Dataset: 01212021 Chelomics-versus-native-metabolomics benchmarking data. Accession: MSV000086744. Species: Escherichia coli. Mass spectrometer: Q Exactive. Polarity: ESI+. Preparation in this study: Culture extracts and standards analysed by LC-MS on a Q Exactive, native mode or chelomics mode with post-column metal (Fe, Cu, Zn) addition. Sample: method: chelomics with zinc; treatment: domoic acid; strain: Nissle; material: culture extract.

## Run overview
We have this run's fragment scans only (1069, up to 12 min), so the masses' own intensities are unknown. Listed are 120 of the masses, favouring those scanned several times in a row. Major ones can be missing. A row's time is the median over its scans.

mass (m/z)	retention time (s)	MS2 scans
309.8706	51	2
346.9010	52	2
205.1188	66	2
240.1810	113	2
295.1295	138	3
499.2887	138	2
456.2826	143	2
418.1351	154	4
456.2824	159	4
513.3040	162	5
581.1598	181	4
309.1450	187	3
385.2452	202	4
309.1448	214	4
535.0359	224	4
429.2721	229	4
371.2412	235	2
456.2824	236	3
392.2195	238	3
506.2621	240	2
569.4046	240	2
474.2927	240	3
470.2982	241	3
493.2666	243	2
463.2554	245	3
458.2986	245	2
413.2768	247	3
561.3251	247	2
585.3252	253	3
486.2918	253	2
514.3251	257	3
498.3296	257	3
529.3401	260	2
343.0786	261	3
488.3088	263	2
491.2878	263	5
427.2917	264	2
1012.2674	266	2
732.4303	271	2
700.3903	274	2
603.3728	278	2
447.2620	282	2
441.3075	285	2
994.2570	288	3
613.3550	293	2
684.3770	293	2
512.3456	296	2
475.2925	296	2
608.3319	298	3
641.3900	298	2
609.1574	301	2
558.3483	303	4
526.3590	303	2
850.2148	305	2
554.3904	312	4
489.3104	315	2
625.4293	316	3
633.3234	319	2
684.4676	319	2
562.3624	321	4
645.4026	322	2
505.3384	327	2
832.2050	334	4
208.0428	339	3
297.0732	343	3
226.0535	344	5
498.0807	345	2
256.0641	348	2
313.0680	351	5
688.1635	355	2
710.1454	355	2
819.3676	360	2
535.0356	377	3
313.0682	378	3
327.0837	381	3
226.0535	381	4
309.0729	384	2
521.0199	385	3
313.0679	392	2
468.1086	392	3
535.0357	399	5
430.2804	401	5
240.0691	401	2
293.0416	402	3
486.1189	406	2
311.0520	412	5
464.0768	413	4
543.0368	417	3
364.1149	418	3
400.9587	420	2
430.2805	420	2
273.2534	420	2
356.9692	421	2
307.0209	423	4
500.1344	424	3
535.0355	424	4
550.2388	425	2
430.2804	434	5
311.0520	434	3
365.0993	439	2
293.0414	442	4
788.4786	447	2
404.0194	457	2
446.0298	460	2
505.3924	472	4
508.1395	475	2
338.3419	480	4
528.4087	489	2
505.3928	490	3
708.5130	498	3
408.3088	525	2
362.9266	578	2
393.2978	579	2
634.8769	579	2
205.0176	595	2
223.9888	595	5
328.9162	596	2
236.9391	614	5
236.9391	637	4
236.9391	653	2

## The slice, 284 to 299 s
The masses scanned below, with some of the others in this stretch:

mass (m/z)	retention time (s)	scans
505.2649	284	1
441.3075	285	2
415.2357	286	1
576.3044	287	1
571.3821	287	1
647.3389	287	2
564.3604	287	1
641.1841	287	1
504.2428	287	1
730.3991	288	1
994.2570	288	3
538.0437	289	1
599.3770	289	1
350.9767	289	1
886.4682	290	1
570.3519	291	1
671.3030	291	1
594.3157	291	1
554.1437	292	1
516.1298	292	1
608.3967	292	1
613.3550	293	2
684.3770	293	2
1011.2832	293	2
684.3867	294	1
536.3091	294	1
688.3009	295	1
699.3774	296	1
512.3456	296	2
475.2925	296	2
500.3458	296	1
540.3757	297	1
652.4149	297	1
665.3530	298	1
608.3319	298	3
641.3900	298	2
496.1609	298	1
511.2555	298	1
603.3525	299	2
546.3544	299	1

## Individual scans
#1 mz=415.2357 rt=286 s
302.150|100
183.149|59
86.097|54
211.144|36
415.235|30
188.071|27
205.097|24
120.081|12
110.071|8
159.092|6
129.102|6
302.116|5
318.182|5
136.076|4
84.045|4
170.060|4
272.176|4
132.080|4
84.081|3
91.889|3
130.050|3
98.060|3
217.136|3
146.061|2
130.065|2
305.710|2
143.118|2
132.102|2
[M+H]+ of C22H30N4O4; a weak lead is CC(C)CC(N)C(=O)N1CCCC1C(=O)NC(Cc1c[nH]c2ccccc12)C(=O)O or something close to it. (p = 0.52). Class: Carboxylic acids and derivatives.
Candidates for C22H30N4O4 [M+H]+, with the chance of each: CC(C)CC(N)C(=O)N1CCCC1C(=O)NC(Cc1c[nH]c2ccccc12)C(=O)O 16% | something else 84%
Peaks: 415.235 precursor | 318.182 C17H24N3O3+ (C5H7NO lost) | 302.150 C16H20N3O3+ (C6H11NO lost) | 211.144 C11H19N2O2+ | 205.097 C11H13N2O2+ | 188.071 C11H10NO2+ | 183.149 C10H19N2O+ | 159.092 C10H11N2+ | 136.076 C8H10NO+ | 129.102 C6H13N2O+ | 120.081 C8H10N+ | 110.071 C5H8N3+ | 86.097 C5H12N+ | 84.045 C4H6NO+

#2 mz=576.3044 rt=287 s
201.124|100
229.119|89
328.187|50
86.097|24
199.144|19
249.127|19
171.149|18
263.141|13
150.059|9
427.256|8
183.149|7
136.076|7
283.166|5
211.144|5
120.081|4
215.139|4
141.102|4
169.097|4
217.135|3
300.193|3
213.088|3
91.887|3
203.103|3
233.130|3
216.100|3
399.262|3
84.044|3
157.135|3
Likely formula C28H41N5O8 ([M+H]+, ion C28H42N5O8+). A better scan would help confirm this. (p = 0.71).
Peaks: 427.256 C20H35N4O6+ (C8H7NO2 lost) | 328.187 C15H26N3O5+ | 283.166 C14H23N2O4+ | 263.141 C14H19N2O3+ | 249.127 C18H17O+ | 229.119 C10H17N2O4+ | 211.144 C11H19N2O2+ | 201.124 C9H17N2O3+ | 199.144 C10H19N2O2+ | 183.149 C10H19N2O+ | 171.149 C9H19N2O+ | 136.076 C8H10NO+ | 120.081 C8H10N+ | 86.097 C5H12N+

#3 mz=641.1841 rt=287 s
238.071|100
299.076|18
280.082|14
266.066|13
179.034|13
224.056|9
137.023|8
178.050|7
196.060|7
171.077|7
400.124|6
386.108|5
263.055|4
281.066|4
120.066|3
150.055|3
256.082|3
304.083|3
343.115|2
Ranked ion formulas (unconfirmed): C27H33N2O16+ 0.30. Fragments with one fitting formula: 171.077 C7H11N2O3+.

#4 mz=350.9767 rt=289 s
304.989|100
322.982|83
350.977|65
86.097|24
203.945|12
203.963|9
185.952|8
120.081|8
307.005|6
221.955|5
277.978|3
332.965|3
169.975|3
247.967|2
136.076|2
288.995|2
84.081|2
Ranked ion formulas (unconfirmed): C9H7N2O11S+ 0.24. Losses from the precursor: CO to 322.982. Fragments with one fitting formula: 120.081 C8H10N+, 86.097 C5H12N+. Possible markers: 86.097 (leucine or isoleucine immonium).

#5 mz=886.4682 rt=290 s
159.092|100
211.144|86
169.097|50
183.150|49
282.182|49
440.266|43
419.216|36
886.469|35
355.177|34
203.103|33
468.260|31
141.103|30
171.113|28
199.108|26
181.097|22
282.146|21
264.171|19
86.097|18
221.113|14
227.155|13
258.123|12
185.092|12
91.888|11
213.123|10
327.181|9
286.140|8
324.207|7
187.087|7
Likely formula C42H63N9O12 ([M+H]+, ion C42H64N9O12+). (p = 0.74).
Peaks: 886.469 precursor | 324.207 C20H26N3O+ | 282.182 C14H24N3O3+ | 264.171 C14H22N3O2+ | 258.123 C14H16N3O2+ | 227.155 C15H19N2+ | 221.113 C8H17N2O5+ | 213.123 C10H17N2O3+ | 211.144 C11H19N2O2+ | 203.103 C8H15N2O4+ | 199.108 C9H15N2O3+ | 187.087 C11H11N2O+ | 185.092 C8H13N2O3+ | 183.150 C10H19N2O+ | 181.097 C9H13N2O2+ | 171.113 C8H15N2O2+ | 169.097 C8H13N2O2+ | 159.092 C10H11N2+ | 141.103 C7H13N2O+ | 86.097 C5H12N+

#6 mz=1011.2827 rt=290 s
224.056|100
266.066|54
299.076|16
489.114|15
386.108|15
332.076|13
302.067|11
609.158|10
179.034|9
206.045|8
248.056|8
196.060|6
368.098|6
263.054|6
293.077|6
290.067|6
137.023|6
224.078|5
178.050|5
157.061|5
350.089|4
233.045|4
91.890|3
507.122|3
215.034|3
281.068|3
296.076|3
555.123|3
[M+NH4]+ of C42H47N3O25; best candidate, uncertain: diglucosyl-enterobactin, O=C(NC1COC(=O)C(NC(=O)c2cc(C3OC(CO)C(O)C(O)C3O)cc(O)c2O)COC(=O)C(NC(=O)c2cc(C3OC(CO)C(O)C(O)C3O)cc(O)c2O)COC1=O)c1cccc(O)c1O. (p = 0.51).
Candidates for C42H47N3O25 [M+NH4]+, with the chance of each: diglucosyl-enterobactin, O=C(NC1COC(=O)C(NC(=O)c2cc(C3OC(CO)C(O)C(O)C3O)cc(O)c2O)COC(=O)C(NC(=O)c2cc(C3OC(CO)C(O)C(O)C3O)cc(O)c2O)COC1=O)c1cccc(O)c1O 51% | something else 49%
Peaks: 386.108 C16H20NO10+ | 368.098 C16H18NO9+ | 302.067 C15H12NO6+ | 293.077 C13H13N2O6+ | 290.067 C14H12NO6+ | 266.066 C12H12NO6+ | 263.054 C13H11O6+ | 248.056 C12H10NO5+ | 224.078 C7H14NO7+ | 224.056 C10H10NO5+ | 206.045 C10H8NO4+ | 196.060 C9H10NO4+ | 179.034 C9H7O4+ | 178.050 C9H8NO3+ | 157.061 C6H9N2O3+ | 137.023 C7H5O3+

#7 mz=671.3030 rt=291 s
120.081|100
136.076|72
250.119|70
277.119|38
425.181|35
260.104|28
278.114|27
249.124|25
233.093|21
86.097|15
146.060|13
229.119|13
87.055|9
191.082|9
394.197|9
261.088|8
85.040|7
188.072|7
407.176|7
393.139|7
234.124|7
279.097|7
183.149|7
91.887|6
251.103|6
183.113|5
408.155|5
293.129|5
Likely formula C32H42N6O10 ([M+H]+, ion C32H43N6O10+). (p = 0.85).
Candidates for C32H42N6O10 [M+H]+, with the chance of each: CC(C)C(NC(=O)C(CCC(=O)O)NC(=O)C(Cc1ccccc1)NC(=O)C(Cc1ccc(O)cc1)NC(=O)C(N)CC(N)=O)C(=O)O (in silico) 17% | something else 83%
Peaks: 408.155 C22H22N3O5+ | 407.176 C15H27N4O9+ | 394.197 C19H28N3O6+ | 293.129 C18H17N2O2+ | 279.097 C13H15N2O5+ | 278.114 C13H16N3O4+ | 260.104 C13H14N3O3+ | 251.103 C12H15N2O4+ | 250.119 C12H16N3O3+ | 249.124 C13H17N2O3+ | 234.124 C12H16N3O2+ | 233.093 C12H13N2O3+ | 191.082 C10H11N2O2+ | 188.072 C11H10NO2+ | 183.149 C10H19N2O+ | 183.113 C9H15N2O2+ | 146.060 C9H8NO+ | 136.076 C8H10NO+ | 120.081 C8H10N+ | 87.055 C3H7N2O+ | 86.097 C5H12N+ | 85.040 C3H5N2O+

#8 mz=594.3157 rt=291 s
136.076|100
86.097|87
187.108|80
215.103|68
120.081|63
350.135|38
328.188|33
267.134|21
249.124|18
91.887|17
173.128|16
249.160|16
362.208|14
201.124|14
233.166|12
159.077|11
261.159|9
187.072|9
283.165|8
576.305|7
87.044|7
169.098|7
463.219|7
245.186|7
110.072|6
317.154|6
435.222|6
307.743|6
Likely formula C28H43N5O9 ([M+H]+, ion C28H44N5O9+). (p = 0.85).
Peaks: 576.305 C28H42N5O8+ (H2O lost) | 463.219 C22H31N4O7+ (C6H13NO2 lost) | 362.208 C19H28N3O4+ | 350.135 C16H20N3O6+ | 328.188 C15H26N3O5+ | 317.154 C22H21O2+ | 283.165 C14H23N2O4+ | 267.134 C13H19N2O4+ | 261.159 C15H21N2O2+ | 249.160 C14H21N2O2+ | 249.124 C13H17N2O3+ | 245.186 C12H25N2O3+ | 233.166 C14H21N2O+ | 215.103 C9H15N2O4+ | 201.124 C9H17N2O3+ | 187.108 C8H15N2O3+ | 187.072 C7H11N2O4+ | 173.128 C8H17N2O2+ | 169.098 C8H13N2O2+ | 159.077 C6H11N2O3+ | 136.076 C8H10NO+ | 120.081 C8H10N+ | 110.072 C5H8N3+ | 87.044 C4H7O2+ | 86.097 C5H12N+

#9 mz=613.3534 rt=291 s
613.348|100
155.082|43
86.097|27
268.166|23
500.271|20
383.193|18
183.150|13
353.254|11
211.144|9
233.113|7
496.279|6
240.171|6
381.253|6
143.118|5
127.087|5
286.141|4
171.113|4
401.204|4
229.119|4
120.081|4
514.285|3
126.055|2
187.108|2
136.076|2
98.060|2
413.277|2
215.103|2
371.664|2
Fragments with one fitting formula: 120.081 C8H10N+, 86.097 C5H12N+. Possible markers: 86.097 (leucine or isoleucine immonium).

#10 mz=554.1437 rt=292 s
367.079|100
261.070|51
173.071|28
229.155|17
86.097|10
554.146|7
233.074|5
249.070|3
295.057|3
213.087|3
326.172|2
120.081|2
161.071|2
Ranked ion formulas (unconfirmed): C23H28N3O11S+ 0.10. Fragments with one fitting formula: 86.097 C5H12N+.

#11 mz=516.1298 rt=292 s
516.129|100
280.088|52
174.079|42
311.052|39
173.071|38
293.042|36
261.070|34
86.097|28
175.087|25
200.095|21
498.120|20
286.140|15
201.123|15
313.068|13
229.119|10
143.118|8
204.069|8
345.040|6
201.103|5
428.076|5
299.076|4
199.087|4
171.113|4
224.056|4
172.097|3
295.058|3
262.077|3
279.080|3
Ranked ion formulas (unconfirmed): C20H26N3O11S+ 0.33. Losses from the precursor: H2O to 498.120. Fragments with one fitting formula: 143.118 C7H15N2O+, 86.097 C5H12N+. Possible markers: 86.097 (leucine or isoleucine immonium).

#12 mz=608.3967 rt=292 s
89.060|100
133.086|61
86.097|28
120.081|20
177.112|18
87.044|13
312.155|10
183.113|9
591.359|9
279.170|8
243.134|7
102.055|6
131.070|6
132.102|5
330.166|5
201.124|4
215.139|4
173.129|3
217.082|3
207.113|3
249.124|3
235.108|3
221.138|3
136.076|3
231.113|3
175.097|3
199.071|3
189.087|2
Fragments with one fitting formula: 131.070 C6H11O3+, 120.081 C8H10N+, 102.055 C4H8NO2+, 89.060 C4H9O2+, 87.044 C4H7O2+, 86.097 C5H12N+. Possible markers: 120.081 (phenylalanine immonium), 89.060 (polyethylene glycol unit), 86.097 (leucine or isoleucine immonium).

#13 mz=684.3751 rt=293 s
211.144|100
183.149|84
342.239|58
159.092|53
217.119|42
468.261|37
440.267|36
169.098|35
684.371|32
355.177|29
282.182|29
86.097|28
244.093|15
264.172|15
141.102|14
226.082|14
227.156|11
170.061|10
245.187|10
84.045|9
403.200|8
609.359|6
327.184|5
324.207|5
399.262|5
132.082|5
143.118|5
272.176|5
Fragments with one fitting formula: 159.092 C10H11N2+, 86.097 C5H12N+, 84.045 C4H6NO+. Possible markers: 159.092 (tryptophan immonium), 86.097 (leucine or isoleucine immonium).

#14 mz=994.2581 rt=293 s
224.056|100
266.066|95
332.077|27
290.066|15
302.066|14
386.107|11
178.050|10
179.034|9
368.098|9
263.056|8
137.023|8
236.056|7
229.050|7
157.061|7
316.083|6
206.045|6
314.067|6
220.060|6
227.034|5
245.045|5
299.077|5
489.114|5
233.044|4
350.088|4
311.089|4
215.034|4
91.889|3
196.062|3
[M+H]+ of C42H47N3O25; a weak lead is diglucosyl-enterobactin, O=C(NC1COC(=O)C(NC(=O)c2cc(C3OC(CO)C(O)C(O)C3O)cc(O)c2O)COC(=O)C(NC(=O)c2cc(C3OC(CO)C(O)C(O)C3O)cc(O)c2O)COC1=O)c1cccc(O)c1O or something close to it. (p = 0.51).
Candidates for C42H47N3O25 [M+H]+, with the chance of each: diglucosyl-enterobactin, O=C(NC1COC(=O)C(NC(=O)c2cc(C3OC(CO)C(O)C(O)C3O)cc(O)c2O)COC(=O)C(NC(=O)c2cc(C3OC(CO)C(O)C(O)C3O)cc(O)c2O)COC1=O)c1cccc(O)c1O 21% | something else 79%
Peaks: 386.107 C16H20NO10+ | 368.098 C16H18NO9+ | 332.077 C16H14NO7+ | 316.083 C16H14NO6+ | 314.067 C16H12NO6+ | 302.066 C15H12NO6+ | 299.077 C13H15O8+ | 290.066 C14H12NO6+ | 266.066 C12H12NO6+ | 263.056 C13H11O6+ | 245.045 C13H9O5+ | 236.056 C11H10NO5+ | 233.044 C12H9O5+ | 229.050 C13H9O4+ | 227.034 C13H7O4+ | 224.056 C10H10NO5+ | 220.060 C11H10NO4+ | 206.045 C10H8NO4+ | 179.034 C9H7O4+ | 178.050 C9H8NO3+ | 157.061 C6H9N2O3+ | 137.023 C7H5O3+

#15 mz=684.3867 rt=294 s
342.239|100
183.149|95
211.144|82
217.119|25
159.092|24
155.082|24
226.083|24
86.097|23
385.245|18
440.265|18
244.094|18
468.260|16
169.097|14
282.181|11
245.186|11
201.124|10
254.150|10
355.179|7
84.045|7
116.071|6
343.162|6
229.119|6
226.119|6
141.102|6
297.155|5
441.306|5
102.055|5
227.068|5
Fragments with one fitting formula: 159.092 C10H11N2+, 116.071 C5H10NO2+, 86.097 C5H12N+, 84.045 C4H6NO+. Possible markers: 159.092 (tryptophan immonium), 86.097 (leucine or isoleucine immonium).

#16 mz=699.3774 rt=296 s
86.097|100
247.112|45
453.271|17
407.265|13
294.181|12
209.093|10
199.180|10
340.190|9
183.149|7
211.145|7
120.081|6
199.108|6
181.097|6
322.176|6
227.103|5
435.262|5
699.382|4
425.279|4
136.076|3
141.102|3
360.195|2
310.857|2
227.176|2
Fragments with one fitting formula: 120.081 C8H10N+, 86.097 C5H12N+. Possible markers: 86.097 (leucine or isoleucine immonium).

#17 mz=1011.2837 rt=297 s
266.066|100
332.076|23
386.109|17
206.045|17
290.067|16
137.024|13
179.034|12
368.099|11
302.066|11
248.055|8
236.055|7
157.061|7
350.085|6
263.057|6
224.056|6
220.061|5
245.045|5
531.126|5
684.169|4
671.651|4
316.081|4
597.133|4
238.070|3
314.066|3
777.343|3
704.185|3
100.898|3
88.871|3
Likely formula C42H47N3O25 ([M+NH4]+, ion C42H51N4O25+). A better scan would help confirm this. (p = 0.82).
Candidates for C42H47N3O25 [M+NH4]+, with the chance of each: diglucosyl-enterobactin, O=C(NC1COC(=O)C(NC(=O)c2cc(C3OC(CO)C(O)C(O)C3O)cc(O)c2O)COC(=O)C(NC(=O)c2cc(C3OC(CO)C(O)C(O)C3O)cc(O)c2O)COC1=O)c1cccc(O)c1O 41% | something else 59%
Peaks: 684.169 C31H30N3O15+ | 386.109 C16H20NO10+ | 368.099 C16H18NO9+ | 332.076 C16H14NO7+ | 302.066 C15H12NO6+ | 290.067 C14H12NO6+ | 266.066 C12H12NO6+ | 248.055 C12H10NO5+ | 224.056 C10H10NO5+ | 220.061 C11H10NO4+ | 206.045 C10H8NO4+ | 179.034 C9H7O4+ | 157.061 C6H9N2O3+ | 137.024 C7H5O3+

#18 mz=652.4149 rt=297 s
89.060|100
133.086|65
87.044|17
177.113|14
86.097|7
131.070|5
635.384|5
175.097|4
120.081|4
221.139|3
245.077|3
Tentative composition C28H62NO15+. (p = 0.90). Class: Organooxygen compounds.
Peaks: 635.384 C28H59O15+ (NH3 lost) | 177.113 C8H17O4+ | 175.097 C8H15O4+ | 133.086 C6H13O3+ | 131.070 C6H11O3+ | 89.060 C4H9O2+ | 87.044 C4H7O2+

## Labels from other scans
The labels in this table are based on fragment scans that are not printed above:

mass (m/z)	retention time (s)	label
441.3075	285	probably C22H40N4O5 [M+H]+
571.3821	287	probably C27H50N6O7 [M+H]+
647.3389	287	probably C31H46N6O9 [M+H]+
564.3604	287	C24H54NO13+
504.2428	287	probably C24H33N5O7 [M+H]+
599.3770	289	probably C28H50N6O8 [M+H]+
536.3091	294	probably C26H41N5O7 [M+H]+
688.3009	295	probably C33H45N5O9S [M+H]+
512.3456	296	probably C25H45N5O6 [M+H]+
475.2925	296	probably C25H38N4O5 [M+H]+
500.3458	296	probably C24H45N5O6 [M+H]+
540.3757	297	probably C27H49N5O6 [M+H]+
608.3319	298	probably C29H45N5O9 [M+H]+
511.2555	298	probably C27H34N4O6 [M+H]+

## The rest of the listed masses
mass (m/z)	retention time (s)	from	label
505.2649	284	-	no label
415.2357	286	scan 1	tentatively CC(C)CC(N)C(=O)N1CCCC1C(=O)NC(Cc1c[nH]c2ccccc12)C(=O)O or an isomer, C22H30N4O4 [M+H]+
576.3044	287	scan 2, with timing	probably [M+H-H2O]+ of the molecule that gives 594.3157 (C28H43N5O9)
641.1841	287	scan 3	no label
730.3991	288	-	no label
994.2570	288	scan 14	tentatively diglucosyl-enterobactin or an isomer, C42H47N3O25 [M+H]+
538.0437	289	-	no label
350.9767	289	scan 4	no label
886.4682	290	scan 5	probably C42H63N9O12 [M+H]+
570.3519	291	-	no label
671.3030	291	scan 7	probably C32H42N6O10 [M+H]+
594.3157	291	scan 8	probably C28H43N5O9 [M+H]+
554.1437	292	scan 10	no label
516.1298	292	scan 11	no label
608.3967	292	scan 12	no label
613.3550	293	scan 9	no label
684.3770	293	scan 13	no label
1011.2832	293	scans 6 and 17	tentatively diglucosyl-enterobactin, C42H47N3O25 [M+NH4]+
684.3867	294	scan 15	no label
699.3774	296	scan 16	no label
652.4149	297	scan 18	tentatively C28H62NO15+
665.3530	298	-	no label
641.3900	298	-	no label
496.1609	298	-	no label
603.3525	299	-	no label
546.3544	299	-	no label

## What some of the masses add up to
- At 291 s, 2 masses probably come from one molecule, C28H43N5O9: 594.3157 [M+H]+ and 576.3044 [M+H-H2O]+.